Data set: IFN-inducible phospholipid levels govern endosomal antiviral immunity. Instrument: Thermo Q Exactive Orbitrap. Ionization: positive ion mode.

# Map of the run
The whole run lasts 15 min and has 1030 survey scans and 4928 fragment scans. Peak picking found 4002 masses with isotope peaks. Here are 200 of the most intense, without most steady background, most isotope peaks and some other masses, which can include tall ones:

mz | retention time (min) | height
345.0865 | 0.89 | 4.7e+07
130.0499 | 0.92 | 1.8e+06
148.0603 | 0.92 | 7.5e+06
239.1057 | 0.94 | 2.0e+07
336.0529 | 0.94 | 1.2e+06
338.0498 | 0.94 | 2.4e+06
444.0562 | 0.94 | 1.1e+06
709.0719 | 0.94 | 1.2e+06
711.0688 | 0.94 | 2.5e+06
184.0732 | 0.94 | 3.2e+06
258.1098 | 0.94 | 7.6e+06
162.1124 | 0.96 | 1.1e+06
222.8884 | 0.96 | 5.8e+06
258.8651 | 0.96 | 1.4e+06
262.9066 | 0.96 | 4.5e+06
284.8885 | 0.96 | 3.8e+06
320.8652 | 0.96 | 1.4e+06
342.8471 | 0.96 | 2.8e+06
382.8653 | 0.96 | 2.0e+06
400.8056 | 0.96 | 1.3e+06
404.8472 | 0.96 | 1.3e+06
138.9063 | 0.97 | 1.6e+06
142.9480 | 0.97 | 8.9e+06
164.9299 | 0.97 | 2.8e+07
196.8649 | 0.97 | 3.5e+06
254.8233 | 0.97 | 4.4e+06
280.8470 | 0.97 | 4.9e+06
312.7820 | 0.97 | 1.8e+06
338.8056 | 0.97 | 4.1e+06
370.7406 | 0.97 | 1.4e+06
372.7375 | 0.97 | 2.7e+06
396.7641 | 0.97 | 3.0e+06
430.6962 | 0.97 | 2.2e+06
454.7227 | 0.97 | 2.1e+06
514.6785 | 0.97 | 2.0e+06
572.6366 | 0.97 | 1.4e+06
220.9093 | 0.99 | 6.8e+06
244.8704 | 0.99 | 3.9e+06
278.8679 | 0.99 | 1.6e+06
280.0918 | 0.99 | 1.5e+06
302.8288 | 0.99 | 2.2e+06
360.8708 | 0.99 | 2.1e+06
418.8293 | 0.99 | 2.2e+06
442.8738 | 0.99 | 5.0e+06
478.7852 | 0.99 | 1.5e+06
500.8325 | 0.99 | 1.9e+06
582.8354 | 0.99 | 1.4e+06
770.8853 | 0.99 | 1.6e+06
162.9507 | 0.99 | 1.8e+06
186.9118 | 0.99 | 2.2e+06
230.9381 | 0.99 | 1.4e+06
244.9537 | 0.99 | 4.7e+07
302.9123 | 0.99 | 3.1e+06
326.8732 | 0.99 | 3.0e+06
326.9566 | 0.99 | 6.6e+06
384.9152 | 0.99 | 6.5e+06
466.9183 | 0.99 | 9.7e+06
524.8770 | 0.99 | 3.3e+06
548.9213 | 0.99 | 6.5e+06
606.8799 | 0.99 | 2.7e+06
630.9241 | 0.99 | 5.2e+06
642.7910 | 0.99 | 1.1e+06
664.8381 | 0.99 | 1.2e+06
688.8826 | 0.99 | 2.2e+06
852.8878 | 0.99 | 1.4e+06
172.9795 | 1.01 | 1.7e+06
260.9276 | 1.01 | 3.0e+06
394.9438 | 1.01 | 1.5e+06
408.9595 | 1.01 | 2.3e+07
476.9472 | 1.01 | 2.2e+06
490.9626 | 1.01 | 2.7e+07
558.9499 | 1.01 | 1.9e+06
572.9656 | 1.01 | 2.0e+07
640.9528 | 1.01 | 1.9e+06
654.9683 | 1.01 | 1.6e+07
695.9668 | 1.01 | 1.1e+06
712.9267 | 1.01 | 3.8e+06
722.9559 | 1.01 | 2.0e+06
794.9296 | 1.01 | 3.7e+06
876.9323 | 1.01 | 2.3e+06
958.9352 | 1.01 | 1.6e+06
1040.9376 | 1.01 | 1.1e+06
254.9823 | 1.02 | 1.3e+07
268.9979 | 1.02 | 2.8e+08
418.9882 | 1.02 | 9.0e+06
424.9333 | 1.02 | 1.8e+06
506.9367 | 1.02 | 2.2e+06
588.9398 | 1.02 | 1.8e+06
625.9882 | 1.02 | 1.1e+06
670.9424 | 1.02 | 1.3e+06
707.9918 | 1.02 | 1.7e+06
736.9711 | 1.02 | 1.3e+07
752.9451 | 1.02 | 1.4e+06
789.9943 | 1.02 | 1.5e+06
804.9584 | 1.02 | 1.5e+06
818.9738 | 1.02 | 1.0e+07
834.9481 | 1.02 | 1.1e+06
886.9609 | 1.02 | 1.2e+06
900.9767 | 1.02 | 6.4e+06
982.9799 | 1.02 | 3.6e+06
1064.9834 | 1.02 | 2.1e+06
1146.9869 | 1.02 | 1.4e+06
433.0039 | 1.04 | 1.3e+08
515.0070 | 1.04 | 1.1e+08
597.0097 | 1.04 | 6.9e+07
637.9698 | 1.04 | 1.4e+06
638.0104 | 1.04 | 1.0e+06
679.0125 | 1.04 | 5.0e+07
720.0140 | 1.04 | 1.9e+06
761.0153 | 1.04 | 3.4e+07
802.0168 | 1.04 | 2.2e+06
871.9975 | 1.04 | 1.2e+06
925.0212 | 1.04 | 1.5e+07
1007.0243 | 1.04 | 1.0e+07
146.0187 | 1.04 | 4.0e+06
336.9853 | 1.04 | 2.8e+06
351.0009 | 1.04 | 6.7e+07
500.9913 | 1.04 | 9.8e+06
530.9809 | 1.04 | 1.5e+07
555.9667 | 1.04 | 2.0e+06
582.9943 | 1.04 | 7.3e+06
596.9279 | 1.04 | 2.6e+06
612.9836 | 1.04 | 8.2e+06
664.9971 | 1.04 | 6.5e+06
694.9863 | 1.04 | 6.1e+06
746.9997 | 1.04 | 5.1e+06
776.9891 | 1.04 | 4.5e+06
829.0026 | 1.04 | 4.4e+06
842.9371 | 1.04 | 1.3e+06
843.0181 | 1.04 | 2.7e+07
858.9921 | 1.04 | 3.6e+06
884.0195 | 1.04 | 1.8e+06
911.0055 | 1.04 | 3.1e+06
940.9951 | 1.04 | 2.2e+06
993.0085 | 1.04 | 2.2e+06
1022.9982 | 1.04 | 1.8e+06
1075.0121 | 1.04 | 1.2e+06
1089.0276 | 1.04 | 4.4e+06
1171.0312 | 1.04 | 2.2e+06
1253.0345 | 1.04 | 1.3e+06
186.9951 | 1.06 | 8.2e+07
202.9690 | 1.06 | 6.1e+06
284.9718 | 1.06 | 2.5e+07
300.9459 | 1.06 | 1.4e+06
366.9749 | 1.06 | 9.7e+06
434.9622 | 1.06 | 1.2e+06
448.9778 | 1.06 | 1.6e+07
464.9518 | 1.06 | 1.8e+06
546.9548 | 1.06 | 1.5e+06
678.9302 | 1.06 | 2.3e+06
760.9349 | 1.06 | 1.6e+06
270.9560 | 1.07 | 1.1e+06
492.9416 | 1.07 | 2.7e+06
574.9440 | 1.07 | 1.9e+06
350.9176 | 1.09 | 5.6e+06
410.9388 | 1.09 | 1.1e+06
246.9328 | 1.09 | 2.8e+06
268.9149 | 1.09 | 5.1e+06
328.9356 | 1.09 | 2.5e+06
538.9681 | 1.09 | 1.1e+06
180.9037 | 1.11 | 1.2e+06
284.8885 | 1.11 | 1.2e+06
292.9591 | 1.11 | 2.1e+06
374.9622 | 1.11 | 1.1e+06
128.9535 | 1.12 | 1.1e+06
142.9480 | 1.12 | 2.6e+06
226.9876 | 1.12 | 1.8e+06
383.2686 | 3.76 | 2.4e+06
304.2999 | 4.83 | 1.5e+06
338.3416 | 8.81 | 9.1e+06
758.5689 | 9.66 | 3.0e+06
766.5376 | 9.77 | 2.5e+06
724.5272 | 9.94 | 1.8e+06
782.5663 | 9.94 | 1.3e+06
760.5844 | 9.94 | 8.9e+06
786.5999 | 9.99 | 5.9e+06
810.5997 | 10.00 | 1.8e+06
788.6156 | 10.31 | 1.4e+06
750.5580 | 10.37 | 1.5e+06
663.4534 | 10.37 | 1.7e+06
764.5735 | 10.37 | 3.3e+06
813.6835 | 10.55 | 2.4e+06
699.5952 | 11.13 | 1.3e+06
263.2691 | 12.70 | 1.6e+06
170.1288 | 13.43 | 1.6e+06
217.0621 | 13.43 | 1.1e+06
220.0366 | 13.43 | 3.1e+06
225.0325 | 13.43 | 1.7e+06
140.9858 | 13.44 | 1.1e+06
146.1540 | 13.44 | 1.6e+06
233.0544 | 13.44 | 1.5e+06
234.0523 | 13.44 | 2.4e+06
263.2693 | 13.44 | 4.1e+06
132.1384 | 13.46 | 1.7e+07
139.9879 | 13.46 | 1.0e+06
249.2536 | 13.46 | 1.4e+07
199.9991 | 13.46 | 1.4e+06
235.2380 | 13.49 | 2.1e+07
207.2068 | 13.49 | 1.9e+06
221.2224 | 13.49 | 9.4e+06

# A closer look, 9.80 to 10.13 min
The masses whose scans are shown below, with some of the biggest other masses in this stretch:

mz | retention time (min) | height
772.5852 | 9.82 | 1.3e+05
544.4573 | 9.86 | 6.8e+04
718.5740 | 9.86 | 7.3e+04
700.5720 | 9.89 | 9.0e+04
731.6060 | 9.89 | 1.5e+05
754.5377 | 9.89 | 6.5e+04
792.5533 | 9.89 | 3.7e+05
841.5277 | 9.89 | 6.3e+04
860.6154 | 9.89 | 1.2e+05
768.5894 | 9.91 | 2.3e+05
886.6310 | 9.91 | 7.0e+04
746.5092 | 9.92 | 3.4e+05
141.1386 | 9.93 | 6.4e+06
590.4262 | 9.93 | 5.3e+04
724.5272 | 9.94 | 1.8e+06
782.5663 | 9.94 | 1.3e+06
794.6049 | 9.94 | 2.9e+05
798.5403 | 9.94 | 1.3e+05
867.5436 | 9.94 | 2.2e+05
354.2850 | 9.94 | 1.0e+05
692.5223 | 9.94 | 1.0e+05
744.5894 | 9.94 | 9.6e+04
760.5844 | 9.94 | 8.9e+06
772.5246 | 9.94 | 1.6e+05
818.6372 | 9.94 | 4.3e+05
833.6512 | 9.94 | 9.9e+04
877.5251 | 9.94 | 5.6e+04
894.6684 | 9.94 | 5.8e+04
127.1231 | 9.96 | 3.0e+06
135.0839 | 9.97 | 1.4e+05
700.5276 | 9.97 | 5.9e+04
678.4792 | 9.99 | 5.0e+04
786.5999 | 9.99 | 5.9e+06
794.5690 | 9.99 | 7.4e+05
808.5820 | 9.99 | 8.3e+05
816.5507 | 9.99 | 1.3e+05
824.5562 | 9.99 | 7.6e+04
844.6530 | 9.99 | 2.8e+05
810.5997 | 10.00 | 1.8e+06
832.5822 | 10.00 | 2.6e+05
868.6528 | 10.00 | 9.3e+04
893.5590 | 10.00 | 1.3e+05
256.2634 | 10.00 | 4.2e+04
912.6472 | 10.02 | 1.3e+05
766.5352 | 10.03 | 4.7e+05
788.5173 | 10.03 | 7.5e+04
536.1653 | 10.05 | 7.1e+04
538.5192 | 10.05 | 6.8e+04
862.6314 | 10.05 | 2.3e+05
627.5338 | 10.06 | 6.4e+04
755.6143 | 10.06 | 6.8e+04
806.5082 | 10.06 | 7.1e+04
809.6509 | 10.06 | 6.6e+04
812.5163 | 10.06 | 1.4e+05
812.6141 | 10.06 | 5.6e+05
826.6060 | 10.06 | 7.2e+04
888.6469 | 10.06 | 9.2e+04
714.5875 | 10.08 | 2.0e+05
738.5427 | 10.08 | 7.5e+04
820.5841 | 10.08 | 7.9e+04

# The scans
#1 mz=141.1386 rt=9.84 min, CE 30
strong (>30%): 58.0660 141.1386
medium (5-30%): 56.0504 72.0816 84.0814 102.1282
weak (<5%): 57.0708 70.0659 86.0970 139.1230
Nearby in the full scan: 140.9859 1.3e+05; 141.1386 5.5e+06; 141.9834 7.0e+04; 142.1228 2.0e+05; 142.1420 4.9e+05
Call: Peaks explained: 102.1282 C6H16N+, 84.0814 C5H10N+, 72.0816 C4H10N+, 70.0659 C4H8N+, 58.0660 C3H8N+, 56.0504 C3H6N+. Likely formula C8H16N2 ([M+H]+, ion C8H17N2+). Estimated probability 0.72.

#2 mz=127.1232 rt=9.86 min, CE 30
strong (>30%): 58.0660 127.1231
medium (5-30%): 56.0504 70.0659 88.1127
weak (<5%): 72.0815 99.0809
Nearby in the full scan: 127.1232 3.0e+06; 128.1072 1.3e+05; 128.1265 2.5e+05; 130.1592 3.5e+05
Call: Assigned ions: 88.1127 C5H14N+, 70.0659 C4H8N+, 58.0660 C3H8N+, 56.0504 C3H6N+. Likely formula C7H14N2 ([M+H]+, ion C7H15N2+). Estimated probability 0.71.

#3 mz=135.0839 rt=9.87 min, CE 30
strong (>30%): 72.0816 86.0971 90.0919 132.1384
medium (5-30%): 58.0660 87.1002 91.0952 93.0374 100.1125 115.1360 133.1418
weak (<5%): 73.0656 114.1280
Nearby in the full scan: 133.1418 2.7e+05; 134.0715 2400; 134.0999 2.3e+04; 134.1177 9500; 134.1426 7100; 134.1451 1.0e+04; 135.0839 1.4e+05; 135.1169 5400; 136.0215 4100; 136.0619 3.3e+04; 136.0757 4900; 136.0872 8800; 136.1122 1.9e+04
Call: Neutral losses: C3H6 to 93.0374. Small ions: 72.0816 C4H10N+.

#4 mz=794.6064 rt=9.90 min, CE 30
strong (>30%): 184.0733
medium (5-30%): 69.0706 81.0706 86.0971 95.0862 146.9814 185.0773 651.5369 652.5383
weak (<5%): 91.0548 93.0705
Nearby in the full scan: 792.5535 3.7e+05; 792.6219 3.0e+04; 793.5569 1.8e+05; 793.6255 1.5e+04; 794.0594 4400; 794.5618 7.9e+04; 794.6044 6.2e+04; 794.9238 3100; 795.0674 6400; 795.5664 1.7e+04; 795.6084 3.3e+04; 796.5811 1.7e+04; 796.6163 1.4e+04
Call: Likely formula C46H84NO7P ([M+H]+, ion C46H85NO7P+). Estimated probability 0.84. Likely class: Glycerophospholipids. The spectrum may be mixed.

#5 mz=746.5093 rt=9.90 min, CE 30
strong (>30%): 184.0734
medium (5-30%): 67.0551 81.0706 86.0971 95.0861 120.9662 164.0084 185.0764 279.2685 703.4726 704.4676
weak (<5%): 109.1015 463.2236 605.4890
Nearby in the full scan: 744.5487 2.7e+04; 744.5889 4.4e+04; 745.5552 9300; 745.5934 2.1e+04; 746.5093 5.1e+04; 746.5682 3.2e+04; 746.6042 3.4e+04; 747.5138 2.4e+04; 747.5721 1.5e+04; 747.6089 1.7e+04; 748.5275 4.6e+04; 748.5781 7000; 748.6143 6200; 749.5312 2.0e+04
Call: Tentative composition C41H74NNaO7P+. Estimated probability 0.72. Likely class: Glycerophospholipids. The spectrum may be mixed.

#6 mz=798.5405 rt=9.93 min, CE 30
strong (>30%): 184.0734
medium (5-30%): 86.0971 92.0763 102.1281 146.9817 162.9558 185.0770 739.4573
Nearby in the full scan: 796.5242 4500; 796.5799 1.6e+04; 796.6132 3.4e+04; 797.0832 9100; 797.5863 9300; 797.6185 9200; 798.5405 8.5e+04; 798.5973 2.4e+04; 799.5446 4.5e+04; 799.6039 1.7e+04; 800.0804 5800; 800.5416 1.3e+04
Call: Probably PC 34:1, C42H82NO8P, as [M+K]+. This ion alone may not settle the call. Estimated probability 0.87.

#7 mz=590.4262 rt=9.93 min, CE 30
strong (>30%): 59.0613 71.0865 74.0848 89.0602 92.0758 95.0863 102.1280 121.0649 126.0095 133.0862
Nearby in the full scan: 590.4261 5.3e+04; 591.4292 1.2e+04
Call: Fragment formulas: 121.0649 C8H9O+, 95.0863 C7H11+, 71.0865 C5H11+. Tentative composition C31H60NO9+. Estimated probability 0.63.

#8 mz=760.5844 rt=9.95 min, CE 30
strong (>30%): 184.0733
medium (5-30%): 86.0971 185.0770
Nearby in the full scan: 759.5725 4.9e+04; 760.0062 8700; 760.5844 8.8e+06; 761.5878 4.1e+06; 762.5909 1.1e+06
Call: Comes out with scan 6, and the two masses fit one molecule, C42H82NO8P, as [M+K]+ there and [M+H]+ here. PC 34:1, C42H82NO8P, [M+H]+; phosphatidylcholine by its class-specific fragments.

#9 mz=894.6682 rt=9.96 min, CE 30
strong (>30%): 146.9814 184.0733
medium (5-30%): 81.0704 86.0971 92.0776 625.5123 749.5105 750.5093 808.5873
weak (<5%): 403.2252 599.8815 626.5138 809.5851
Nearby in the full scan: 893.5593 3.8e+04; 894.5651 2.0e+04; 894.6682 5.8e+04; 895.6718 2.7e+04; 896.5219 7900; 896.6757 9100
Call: Small ions: 86.0971 C5H12N+, 81.0704 C6H9+.

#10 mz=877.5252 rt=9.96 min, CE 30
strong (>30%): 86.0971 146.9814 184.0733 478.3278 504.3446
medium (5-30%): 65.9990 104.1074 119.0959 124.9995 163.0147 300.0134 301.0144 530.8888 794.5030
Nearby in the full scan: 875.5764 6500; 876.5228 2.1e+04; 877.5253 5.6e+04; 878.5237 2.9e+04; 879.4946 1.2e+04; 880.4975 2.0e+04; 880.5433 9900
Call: Small ions: 104.1074 C5H14NO+, 86.0971 C5H12N+.

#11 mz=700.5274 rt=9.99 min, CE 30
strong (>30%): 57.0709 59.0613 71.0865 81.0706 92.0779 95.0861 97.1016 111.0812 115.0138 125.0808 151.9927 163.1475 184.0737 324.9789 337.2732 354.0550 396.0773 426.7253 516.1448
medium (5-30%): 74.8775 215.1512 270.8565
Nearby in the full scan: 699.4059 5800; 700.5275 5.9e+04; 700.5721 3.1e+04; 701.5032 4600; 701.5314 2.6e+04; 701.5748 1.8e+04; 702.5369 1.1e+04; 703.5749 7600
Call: Tentative composition C39H75NO7P+.

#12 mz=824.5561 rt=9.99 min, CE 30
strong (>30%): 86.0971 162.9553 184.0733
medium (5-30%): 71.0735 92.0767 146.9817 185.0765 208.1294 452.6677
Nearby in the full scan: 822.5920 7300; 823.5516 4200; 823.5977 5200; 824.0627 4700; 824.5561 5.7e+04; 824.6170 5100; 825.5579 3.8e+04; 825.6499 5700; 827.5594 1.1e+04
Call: Probably PC 36:2, C44H84NO8P, as [M+K]+. This ion alone may not settle the call. Estimated probability 0.79.

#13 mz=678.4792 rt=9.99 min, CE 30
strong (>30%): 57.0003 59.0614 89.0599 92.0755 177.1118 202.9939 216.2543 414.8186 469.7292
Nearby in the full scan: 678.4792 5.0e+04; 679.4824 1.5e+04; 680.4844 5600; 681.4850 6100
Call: Tentative composition C35H68NO11+. This scan alone may not settle the call. Much of the strong signal is not assigned to this ion.

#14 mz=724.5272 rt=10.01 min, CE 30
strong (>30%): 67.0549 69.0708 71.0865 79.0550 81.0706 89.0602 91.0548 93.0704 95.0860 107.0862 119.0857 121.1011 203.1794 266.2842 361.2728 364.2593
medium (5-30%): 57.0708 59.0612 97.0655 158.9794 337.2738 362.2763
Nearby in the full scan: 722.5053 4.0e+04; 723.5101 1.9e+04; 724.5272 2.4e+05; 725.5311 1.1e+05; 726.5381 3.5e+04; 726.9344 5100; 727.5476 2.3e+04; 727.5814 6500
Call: Ion formula C41H75NO7P+; adduct and structure open. Estimated probability 0.98. Likely class: Glycerophospholipids.

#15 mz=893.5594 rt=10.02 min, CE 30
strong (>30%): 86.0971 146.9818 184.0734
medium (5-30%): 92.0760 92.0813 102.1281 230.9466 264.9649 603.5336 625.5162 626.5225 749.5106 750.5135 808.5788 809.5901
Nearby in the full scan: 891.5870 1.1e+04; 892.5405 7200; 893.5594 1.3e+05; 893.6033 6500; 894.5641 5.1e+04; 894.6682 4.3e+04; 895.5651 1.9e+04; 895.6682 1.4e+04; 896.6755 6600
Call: Small ions: 102.1281 C6H16N+, 86.0971 C5H12N+.

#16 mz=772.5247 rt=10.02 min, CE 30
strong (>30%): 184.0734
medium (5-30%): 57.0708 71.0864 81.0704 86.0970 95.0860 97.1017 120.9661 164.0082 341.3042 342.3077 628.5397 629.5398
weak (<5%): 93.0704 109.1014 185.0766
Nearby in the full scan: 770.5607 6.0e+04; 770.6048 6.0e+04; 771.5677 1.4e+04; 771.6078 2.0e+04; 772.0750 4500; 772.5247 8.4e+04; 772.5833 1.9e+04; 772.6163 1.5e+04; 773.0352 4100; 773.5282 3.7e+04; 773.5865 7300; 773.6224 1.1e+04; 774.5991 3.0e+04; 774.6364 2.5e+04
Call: Ion formula C43H76NNaO7P+; adduct and structure open. Estimated probability 0.94. Likely class: Glycerophospholipids. This ion alone may not settle the call.

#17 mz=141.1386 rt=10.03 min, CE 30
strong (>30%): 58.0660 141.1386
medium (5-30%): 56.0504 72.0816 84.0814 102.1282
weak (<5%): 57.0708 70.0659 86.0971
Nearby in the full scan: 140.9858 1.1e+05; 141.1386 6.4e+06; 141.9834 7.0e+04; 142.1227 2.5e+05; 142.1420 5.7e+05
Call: Fragments: 102.1282 C6H16N+, 84.0814 C5H10N+, 72.0816 C4H10N+, 58.0660 C3H8N+. Likely formula C8H16N2 ([M+H]+, ion C8H17N2+). Estimated probability 0.72.

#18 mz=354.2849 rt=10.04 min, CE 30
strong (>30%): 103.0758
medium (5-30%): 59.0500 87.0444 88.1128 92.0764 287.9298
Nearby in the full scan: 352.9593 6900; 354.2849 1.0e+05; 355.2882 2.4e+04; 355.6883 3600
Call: Likely formula C17H36O6 ([M+NH4]+, ion C17H40NO6+). Estimated probability 0.88. Likely class: Organooxygen compounds. This scan alone may not settle the call.
Possible structures for C17H36O6 [M+NH4]+ (probability):
  CCCCOCCOCCOCOCCOCCOCCCC (0.38)
  something else (0.62)

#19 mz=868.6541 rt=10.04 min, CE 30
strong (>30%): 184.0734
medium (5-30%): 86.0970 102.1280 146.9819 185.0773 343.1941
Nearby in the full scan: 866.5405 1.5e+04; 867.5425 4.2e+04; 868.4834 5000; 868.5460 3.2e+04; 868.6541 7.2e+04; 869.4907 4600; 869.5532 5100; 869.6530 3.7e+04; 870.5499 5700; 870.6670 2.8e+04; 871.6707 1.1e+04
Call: Small ions: 102.1280 C6H16N+, 86.0970 C5H12N+.

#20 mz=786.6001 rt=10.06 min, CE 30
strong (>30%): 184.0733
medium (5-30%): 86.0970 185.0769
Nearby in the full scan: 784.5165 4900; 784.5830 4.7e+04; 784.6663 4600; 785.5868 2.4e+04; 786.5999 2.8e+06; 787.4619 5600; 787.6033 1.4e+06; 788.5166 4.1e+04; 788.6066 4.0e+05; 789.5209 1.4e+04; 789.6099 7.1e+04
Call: Appears at about the same time as scan 12, and together they fit one molecule, C44H84NO8P, as [M+K]+ there and [M+H]+ here. PC 36:2, C44H84NO8P, [M+H]+; phosphatidylcholine by its class-specific fragments.

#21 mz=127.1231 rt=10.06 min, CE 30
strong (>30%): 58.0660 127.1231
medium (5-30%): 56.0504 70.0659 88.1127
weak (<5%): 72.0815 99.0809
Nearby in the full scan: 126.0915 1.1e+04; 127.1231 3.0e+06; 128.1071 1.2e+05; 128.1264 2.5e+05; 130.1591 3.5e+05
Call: Likely formula C7H14N2 ([M+H]+, ion C7H15N2+). Estimated probability 0.71.

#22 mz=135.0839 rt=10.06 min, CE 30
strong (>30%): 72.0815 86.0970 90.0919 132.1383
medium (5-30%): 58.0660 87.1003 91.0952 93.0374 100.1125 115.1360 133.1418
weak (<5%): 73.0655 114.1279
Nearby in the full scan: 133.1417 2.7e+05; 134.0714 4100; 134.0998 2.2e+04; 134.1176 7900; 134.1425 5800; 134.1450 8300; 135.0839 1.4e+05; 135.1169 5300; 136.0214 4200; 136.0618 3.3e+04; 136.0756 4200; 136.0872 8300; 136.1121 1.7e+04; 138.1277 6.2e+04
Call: Neutral losses: C3H6 to 93.0374. Small ions: 72.0815 C4H10N+.

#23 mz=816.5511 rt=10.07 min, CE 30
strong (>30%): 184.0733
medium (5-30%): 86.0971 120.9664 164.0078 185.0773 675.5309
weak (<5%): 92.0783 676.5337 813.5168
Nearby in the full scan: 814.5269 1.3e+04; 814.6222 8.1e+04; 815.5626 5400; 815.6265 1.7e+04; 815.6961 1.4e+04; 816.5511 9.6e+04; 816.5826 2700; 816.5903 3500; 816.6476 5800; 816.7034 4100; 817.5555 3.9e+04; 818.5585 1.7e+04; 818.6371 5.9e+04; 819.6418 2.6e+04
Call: Ion formula C45H80NNaO8P+; adduct and structure open. Estimated probability 0.95. Likely class: Glycerophospholipids. This ion alone may not settle the call.

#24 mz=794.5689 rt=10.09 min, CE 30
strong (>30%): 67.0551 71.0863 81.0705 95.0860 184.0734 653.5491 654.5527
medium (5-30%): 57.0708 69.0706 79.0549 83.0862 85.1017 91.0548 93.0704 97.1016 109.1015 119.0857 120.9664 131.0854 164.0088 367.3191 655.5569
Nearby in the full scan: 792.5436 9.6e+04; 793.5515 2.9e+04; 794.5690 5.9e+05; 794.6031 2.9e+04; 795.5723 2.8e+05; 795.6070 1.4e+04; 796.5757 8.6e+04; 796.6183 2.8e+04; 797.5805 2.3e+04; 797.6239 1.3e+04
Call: Ion formula C45H81NO8P+; adduct and structure open. Estimated probability 0.97. Likely class: Glycerophospholipids.

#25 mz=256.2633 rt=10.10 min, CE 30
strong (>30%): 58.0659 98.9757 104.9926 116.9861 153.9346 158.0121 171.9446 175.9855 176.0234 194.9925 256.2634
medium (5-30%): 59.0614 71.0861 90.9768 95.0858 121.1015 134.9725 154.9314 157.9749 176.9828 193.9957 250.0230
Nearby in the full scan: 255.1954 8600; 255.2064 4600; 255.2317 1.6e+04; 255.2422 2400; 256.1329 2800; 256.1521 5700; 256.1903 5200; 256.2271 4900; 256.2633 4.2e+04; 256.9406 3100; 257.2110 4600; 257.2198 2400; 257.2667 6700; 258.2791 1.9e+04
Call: Small ions: 71.0861 C5H11+, 58.0659 C3H8N+.

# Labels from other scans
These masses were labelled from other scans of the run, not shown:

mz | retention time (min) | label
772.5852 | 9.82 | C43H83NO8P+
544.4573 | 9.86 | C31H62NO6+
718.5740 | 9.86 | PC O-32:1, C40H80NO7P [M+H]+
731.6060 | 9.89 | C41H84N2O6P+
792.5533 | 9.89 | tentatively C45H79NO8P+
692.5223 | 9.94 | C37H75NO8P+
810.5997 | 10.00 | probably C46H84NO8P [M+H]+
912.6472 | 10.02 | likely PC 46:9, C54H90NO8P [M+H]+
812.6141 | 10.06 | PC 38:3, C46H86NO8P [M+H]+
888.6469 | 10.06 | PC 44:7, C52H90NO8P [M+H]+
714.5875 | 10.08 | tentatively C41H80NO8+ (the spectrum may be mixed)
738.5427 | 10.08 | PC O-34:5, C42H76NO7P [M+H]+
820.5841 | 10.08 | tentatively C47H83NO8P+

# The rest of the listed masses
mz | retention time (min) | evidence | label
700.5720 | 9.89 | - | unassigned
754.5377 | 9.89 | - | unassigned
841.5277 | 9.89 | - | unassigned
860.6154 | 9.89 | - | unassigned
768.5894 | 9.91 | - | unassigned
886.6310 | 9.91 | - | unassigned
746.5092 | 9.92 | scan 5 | tentatively C41H74NNaO7P+ (the spectrum may be mixed)
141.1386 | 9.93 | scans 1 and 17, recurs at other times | probably C8H16N2 [M+H]+ (perhaps background, or a peak's tail)
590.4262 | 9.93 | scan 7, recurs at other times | tentatively C31H60NO9+ (perhaps background, or a peak's tail)
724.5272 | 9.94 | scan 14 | C41H75NO7P+
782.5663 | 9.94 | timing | probably [M+Na]+ of the molecule that gives 760.5844 (PC 34:1)
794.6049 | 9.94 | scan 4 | probably C46H84NO7P [M+H]+ (the spectrum may be mixed)
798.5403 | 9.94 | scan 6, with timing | probably [M+K]+ of the molecule that gives 760.5844 (PC 34:1)
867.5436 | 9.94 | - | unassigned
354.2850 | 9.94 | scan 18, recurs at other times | probably C17H36O6 [M+NH4]+ (perhaps background, or a peak's tail)
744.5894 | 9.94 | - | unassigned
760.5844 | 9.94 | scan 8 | PC 34:1, C42H82NO8P [M+H]+
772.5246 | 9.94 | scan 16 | probably C43H76NNaO7P+
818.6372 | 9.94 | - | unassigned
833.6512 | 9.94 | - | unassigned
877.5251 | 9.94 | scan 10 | unassigned
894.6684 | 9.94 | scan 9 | unassigned
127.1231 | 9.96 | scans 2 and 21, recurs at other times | probably C7H14N2 [M+H]+ (perhaps background, or a peak's tail)
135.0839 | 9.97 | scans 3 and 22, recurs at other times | unassigned (perhaps background, or a peak's tail)
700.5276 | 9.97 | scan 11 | tentatively C39H75NO7P+
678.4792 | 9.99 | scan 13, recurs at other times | tentatively C35H68NO11+ (the spectrum may be mixed) (perhaps background, or a peak's tail)
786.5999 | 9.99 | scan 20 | PC 36:2, C44H84NO8P [M+H]+
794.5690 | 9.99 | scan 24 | C45H81NO8P+
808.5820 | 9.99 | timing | probably [M+Na]+ of the molecule that gives 786.5999 (PC 36:2)
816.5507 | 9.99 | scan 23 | probably C45H80NNaO8P+
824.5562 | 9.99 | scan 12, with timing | probably [M+K]+ of the molecule that gives 786.5999 (PC 36:2)
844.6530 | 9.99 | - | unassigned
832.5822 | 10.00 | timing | probably [M+Na]+ of the molecule that gives 810.5997 (C46H84NO8P)
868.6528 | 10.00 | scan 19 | unassigned
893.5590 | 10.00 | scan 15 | unassigned
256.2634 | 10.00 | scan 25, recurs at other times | unassigned (perhaps background, or a peak's tail)
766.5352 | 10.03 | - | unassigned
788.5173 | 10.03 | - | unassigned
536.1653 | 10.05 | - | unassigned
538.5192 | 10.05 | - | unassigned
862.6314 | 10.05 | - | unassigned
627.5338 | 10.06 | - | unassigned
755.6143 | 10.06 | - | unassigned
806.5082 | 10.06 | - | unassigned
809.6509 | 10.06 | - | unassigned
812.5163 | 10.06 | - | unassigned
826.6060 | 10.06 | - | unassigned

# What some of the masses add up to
- At 9.94 min, 3 masses probably come from one molecule, PC 34:1 (C42H82NO8P): 760.5844 [M+H]+, 782.5663 [M+Na]+ and 798.5403 [M+K]+.
- At 9.99 min, 3 masses probably come from one molecule, PC 36:2 (C44H84NO8P): 786.5999 [M+H]+, 808.5820 [M+Na]+ and 824.5562 [M+K]+.
- At 10.00 min, 2 masses probably come from one molecule, C46H84NO8P: 810.5997 [M+H]+ and 832.5822 [M+Na]+.